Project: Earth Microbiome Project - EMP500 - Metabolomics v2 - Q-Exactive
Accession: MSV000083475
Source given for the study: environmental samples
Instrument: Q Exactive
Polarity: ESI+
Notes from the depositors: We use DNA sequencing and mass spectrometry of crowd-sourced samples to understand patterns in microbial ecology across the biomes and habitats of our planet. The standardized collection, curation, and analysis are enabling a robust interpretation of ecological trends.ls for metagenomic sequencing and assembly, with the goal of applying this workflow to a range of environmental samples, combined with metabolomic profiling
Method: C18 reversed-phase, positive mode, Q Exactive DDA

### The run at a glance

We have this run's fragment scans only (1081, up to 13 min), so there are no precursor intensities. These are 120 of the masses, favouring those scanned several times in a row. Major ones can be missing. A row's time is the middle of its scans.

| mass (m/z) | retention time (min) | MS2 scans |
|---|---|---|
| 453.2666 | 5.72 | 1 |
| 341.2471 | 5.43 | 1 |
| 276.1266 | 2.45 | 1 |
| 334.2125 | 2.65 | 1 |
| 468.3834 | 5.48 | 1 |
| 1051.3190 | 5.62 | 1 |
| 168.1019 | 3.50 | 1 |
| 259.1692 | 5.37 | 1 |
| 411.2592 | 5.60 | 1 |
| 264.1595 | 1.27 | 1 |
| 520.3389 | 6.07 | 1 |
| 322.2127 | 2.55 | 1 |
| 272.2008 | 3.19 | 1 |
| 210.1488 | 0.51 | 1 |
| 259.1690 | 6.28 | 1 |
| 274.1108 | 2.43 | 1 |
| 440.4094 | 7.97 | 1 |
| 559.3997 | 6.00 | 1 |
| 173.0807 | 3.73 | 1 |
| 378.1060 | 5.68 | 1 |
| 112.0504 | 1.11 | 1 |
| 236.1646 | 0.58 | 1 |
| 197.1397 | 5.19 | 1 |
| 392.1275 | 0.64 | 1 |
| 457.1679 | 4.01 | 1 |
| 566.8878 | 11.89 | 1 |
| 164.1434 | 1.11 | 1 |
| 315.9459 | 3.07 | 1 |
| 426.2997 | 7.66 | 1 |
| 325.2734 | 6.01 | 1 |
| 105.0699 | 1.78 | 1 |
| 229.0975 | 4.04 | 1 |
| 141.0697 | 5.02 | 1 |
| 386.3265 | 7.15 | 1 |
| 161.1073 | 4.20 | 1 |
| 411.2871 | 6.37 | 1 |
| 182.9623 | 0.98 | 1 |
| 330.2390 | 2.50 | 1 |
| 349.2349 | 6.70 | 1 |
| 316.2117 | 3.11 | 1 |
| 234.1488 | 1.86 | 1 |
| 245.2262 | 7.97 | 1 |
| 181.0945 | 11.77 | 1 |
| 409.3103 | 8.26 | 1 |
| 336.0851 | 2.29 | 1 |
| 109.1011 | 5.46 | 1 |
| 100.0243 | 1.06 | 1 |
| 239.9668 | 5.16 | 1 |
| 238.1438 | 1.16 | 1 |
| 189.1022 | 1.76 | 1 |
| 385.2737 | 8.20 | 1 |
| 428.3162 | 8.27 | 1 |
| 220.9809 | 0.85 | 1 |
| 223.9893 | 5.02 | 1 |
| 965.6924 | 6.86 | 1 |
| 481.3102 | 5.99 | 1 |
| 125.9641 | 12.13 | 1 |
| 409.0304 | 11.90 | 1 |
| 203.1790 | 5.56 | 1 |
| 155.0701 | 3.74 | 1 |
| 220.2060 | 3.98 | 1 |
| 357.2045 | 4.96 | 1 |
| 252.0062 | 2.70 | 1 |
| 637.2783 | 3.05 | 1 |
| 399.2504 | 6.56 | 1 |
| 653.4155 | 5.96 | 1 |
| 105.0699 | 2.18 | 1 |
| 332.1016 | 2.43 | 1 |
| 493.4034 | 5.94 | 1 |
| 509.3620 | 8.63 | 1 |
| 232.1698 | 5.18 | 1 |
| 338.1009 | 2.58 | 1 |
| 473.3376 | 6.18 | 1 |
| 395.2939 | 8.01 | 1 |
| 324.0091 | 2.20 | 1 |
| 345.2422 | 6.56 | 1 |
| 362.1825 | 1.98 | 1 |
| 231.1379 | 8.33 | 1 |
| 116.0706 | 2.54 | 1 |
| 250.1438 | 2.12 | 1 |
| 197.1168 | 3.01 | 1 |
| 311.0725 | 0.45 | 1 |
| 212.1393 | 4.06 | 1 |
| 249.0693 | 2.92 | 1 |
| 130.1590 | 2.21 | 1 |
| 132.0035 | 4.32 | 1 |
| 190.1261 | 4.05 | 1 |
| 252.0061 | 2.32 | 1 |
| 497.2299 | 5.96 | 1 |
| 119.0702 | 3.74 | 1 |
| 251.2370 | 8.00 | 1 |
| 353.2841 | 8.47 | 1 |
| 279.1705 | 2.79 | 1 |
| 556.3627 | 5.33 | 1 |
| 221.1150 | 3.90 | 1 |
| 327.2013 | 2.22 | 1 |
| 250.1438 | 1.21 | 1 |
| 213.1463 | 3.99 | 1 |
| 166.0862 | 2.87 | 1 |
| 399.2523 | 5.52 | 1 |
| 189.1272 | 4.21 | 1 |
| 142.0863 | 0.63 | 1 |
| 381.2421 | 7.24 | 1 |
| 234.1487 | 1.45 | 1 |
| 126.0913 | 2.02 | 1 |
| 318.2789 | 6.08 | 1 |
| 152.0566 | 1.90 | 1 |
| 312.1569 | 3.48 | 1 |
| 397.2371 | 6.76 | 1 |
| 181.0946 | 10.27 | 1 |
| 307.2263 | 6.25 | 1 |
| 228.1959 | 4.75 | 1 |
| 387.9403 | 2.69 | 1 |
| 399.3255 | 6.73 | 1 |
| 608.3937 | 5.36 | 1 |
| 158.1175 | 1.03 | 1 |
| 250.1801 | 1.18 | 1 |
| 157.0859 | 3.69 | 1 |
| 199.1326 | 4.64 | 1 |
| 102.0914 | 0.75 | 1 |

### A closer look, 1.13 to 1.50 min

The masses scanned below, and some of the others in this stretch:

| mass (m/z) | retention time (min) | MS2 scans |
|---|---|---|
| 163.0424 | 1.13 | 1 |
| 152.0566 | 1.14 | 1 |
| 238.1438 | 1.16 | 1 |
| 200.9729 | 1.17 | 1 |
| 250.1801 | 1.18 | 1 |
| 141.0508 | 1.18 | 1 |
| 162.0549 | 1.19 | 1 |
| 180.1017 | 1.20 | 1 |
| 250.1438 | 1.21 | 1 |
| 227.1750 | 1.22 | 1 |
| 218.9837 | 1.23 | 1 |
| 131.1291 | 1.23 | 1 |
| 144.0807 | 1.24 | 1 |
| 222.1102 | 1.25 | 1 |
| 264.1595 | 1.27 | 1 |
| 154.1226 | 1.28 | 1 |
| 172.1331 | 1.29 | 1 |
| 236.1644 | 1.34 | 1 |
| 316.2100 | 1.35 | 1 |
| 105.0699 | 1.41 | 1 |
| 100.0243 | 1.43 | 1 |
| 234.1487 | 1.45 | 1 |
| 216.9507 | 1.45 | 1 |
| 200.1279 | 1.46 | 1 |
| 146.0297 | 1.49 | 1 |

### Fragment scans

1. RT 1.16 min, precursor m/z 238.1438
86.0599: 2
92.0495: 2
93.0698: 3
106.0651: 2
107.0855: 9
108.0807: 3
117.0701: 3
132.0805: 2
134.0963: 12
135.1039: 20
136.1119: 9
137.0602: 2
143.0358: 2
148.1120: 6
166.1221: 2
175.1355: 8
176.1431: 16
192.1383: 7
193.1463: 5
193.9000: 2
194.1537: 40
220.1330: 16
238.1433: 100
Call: Ion C13H20NO3+, likely [M+H]+ of C13H19NO3; structure open. Confidence 0.83.
Annotated peaks: 238.1433: C13H20NO3+ (precursor); 220.1330: C13H18NO2+ (H2O lost); 194.1537: C12H20NO+ (CO2 lost); 193.1463: C12H19NO+•; 192.1383: C12H18NO+ (CH2O2 lost); 176.1431: C12H18N+ (CH2O3 lost); 175.1355: C12H17N+•; 166.1221: C10H16NO+ (C3H4O2 lost); 148.1120: C10H14N+ (C3H6O3 lost); 137.0602: C8H9O2+; 136.1119: C9H14N+; 135.1039: C9H13N+•; 134.0963: C9H12N+; 132.0805: C9H10N+; 117.0701: C9H9+; 108.0807: C7H10N+; 107.0855: C8H11+; 93.0698: C7H9+; 92.0495: C6H6N+; 86.0599: C4H8NO+

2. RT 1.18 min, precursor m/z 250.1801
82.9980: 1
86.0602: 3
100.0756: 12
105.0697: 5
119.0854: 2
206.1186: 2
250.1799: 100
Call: Ion C15H24NO2+, likely [M+H]+ of C15H23NO2; structure open. Confidence 0.71.
Annotated peaks: 250.1799: C15H24NO2+ (precursor); 119.0854: C9H11+; 105.0697: C8H9+; 100.0756: C5H10NO+; 86.0602: C4H8NO+

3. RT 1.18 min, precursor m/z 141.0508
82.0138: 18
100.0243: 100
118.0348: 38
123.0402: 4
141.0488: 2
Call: Likely magnesium adduct ion: MgC4H9N2O2+. Confidence 0.76.

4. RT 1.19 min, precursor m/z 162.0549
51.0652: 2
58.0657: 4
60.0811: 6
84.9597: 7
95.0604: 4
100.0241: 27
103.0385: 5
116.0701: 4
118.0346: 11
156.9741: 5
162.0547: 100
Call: Tentative composition C9H8NO2+.

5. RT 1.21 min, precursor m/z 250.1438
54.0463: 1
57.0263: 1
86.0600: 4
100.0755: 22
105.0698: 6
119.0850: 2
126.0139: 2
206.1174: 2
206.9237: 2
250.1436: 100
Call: Composition C14H20NO3+; not identified further. Confidence 0.99.
Annotated peaks: 250.1436: C14H20NO3+ (precursor); 206.1174: C12H16NO2+ (C2H4O lost); 119.0850: C9H11+; 105.0698: C8H9+; 100.0755: C5H10NO+; 86.0600: C4H8NO+

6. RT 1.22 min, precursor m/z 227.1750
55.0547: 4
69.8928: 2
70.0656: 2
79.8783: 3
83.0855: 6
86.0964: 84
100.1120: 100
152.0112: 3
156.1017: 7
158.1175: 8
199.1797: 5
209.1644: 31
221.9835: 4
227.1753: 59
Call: Composition C12H23N2O2+; not identified further. Confidence 0.99.
Annotated peaks: 227.1753: C12H23N2O2+ (precursor); 209.1644: C12H21N2O+ (H2O lost); 199.1797: C11H23N2O+ (CO lost); 158.1175: C8H16NO2+ (C4H7N lost); 156.1017: C8H14NO2+ (C4H9N lost); 100.1120: C6H14N+; 86.0964: C5H12N+; 83.0855: C6H11+

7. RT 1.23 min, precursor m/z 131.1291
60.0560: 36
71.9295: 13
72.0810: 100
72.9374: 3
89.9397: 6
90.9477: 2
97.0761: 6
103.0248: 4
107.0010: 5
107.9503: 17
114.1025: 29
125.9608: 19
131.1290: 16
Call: Tentative composition C5H15N4+. Another ion of the same compound would help confirm this. Confidence 0.85.
Annotated peaks: 131.1290: C5H15N4+ (precursor); 114.1025: C5H12N3+ (NH3 lost); 72.0810: C4H10N+ (CH5N3 lost)

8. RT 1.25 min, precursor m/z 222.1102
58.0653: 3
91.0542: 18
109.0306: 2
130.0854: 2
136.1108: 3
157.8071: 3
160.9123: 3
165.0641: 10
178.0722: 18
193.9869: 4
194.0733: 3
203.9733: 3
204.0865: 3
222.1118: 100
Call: Precursor loses C3H2O3 to 136.1108. Fragments with one fitting formula: 58.0653 C3H8N+.

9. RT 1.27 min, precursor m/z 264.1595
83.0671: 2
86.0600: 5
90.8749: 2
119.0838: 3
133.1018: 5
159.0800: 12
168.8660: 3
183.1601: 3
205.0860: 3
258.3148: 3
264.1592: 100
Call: Composition C15H22NO3+; not identified further. Confidence 0.96.
Annotated peaks: 264.1592: C15H22NO3+ (precursor); 205.0860: C12H13O3+ (C3H9N lost); 159.0800: C11H11O+; 133.1018: C10H13+; 86.0600: C4H8NO+

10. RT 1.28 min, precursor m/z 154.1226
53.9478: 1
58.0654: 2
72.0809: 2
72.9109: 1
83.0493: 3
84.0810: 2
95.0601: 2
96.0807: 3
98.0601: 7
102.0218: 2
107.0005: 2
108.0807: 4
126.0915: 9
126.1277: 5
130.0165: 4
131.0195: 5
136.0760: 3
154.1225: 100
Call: Composition C9H16NO+; not identified further. Confidence 0.95.
Annotated peaks: 154.1225: C9H16NO+ (precursor); 126.1277: C8H16N+ (CO lost); 126.0915: C7H12NO+ (C2H4 lost); 108.0807: C7H10N+ (C2H6O lost); 98.0601: C5H8NO+ (C4H8 lost); 96.0807: C6H10N+ (C3H6O lost); 84.0810: C5H10N+ (C4H6O lost); 83.0493: C5H7O+ (C4H9N lost); 72.0809: C4H10N+ (C5H6O lost); 58.0654: C3H8N+ (C6H8O lost)

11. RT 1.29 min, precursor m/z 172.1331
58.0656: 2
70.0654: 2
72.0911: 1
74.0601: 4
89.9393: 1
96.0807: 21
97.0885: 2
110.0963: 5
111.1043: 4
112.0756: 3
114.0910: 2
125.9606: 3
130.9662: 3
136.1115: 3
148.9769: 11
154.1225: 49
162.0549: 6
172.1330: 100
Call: Ion C9H18NO2+, likely [M+H]+ of C9H17NO2; structure open. Confidence 0.87.
Annotated peaks: 172.1330: C9H18NO2+ (precursor); 154.1225: C9H16NO+ (H2O lost); 136.1115: C9H14N+ (2 H2O lost); 114.0910: C6H12NO+ (C3H6O lost); 112.0756: C6H10NO+ (C3H8O lost); 110.0963: C7H12N+ (C2H6O2 lost); 96.0807: C6H10N+ (C3H8O2 lost); 74.0601: C3H8NO+ (C6H10O lost); 70.0654: C4H8N+; 58.0656: C3H8N+

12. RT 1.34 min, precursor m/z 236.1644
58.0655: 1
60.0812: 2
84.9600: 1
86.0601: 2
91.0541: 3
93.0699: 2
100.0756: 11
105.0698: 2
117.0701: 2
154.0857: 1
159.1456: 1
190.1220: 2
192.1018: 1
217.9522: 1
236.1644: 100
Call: Composition C14H22NO2+; not identified further. Confidence 0.94.
Annotated peaks: 236.1644: C14H22NO2+ (precursor); 192.1018: C11H14NO2+ (C3H8 lost); 190.1220: C12H16NO+ (C2H6O lost); 154.0857: C8H12NO2+ (C6H10 lost); 117.0701: C9H9+; 105.0698: C8H9+; 100.0756: C5H10NO+; 93.0699: C7H9+; 91.0541: C7H7+; 86.0601: C4H8NO+; 60.0812: C3H10N+; 58.0655: C3H8N+

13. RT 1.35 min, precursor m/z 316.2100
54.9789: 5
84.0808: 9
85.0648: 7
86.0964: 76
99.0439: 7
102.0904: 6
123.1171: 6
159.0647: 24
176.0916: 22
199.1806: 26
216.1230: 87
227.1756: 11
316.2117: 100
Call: [M+H]+ of C16H29NO5; best candidate, uncertain: COC(=O)CCC(=O)OCCN1C(C)(C)CC(O)CC1(C)C. Confidence 0.56.
Chance of each structure for C16H29NO5 [M+H]+: COC(=O)CCC(=O)OCCN1C(C)(C)CC(O)CC1(C)C, p=0.56; C=C(CC(=O)OC)OOCCN1C(C)(C)CC(O)CC1(C)C, p=0.04; none of these, p=0.40
Annotated peaks: 316.2117: C16H30NO5+ (precursor); 216.1230: C10H18NO4+; 176.0916: C7H14NO4+; 159.0647: C7H11O4+; 123.1171: C9H15+; 102.0904: C5H12NO+; 99.0439: C5H7O2+; 86.0964: C5H12N+; 85.0648: C5H9O+; 84.0808: C5H10N+

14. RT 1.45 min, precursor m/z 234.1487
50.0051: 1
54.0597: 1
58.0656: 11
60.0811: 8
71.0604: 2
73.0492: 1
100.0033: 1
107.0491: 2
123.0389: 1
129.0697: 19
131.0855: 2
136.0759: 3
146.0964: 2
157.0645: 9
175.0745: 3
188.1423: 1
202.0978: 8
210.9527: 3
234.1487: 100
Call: Composition C14H20NO2+; not identified further. Confidence 1.00.
Annotated peaks: 234.1487: C14H20NO2+ (precursor); 202.0978: C13H14O2+•; 188.1423: C13H18N+ (CH2O2 lost); 175.0745: C11H11O2+ (C3H9N lost); 157.0645: C11H9O+; 146.0964: C10H12N+ (C4H8O2 lost); 136.0759: C8H10NO+ (C6H10O lost); 131.0855: C10H11+; 129.0697: C10H9+; 107.0491: C7H7O+; 60.0811: C3H10N+; 58.0656: C3H8N+

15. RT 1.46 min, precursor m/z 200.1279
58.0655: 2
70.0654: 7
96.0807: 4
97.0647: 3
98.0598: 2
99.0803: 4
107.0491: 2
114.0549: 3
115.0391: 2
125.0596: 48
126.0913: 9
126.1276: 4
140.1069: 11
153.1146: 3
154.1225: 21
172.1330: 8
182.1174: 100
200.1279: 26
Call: Composition C10H18NO3+; not identified further. Confidence 0.99.
Annotated peaks: 200.1279: C10H18NO3+ (precursor); 182.1174: C10H16NO2+ (H2O lost); 172.1330: C9H18NO2+ (CO lost); 154.1225: C9H16NO+ (CH2O2 lost); 140.1069: C8H14NO+ (C2H4O2 lost); 126.1276: C8H16N+ (C2H2O3 lost); 126.0913: C7H12NO+ (C3H6O2 lost); 125.0596: C7H9O2+ (C3H9NO lost); 96.0807: C6H10N+; 70.0654: C4H8N+

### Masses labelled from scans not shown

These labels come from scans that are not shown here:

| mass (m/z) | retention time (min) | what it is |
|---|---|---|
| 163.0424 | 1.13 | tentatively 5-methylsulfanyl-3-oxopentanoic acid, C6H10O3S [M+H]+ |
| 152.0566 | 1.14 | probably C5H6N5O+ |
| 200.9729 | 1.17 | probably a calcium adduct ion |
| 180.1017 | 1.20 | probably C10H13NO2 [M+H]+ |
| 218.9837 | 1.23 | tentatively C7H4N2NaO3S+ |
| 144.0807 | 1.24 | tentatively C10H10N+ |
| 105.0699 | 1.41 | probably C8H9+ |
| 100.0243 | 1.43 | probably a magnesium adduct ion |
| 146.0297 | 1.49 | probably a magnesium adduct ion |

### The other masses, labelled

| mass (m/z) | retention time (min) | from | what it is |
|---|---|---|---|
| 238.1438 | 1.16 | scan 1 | probably C13H19NO3 [M+H]+ |
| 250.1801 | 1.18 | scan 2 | probably C15H23NO2 [M+H]+ |
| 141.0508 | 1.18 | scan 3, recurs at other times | probably a magnesium adduct ion (perhaps background, or a peak's tail) |
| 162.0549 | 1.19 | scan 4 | tentatively C9H8NO2+ |
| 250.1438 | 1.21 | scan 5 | C14H20NO3+ |
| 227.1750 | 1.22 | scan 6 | C12H23N2O2+ |
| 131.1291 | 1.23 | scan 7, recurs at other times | tentatively C5H15N4+ (perhaps background, or a peak's tail) |
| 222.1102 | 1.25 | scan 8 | not assigned |
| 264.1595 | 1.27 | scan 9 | C15H22NO3+ |
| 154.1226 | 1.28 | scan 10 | C9H16NO+ |
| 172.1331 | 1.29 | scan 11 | probably C9H17NO2 [M+H]+ |
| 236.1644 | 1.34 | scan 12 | C14H22NO2+ |
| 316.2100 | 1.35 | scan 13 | tentatively COC(=O)CCC(=O)OCCN1C(C)(C)CC(O)CC1(C)C, C16H29NO5 [M+H]+, usually a lab contaminant |
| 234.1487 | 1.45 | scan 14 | C14H20NO2+ |
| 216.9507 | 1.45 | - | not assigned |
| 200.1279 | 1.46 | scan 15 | C10H18NO3+ |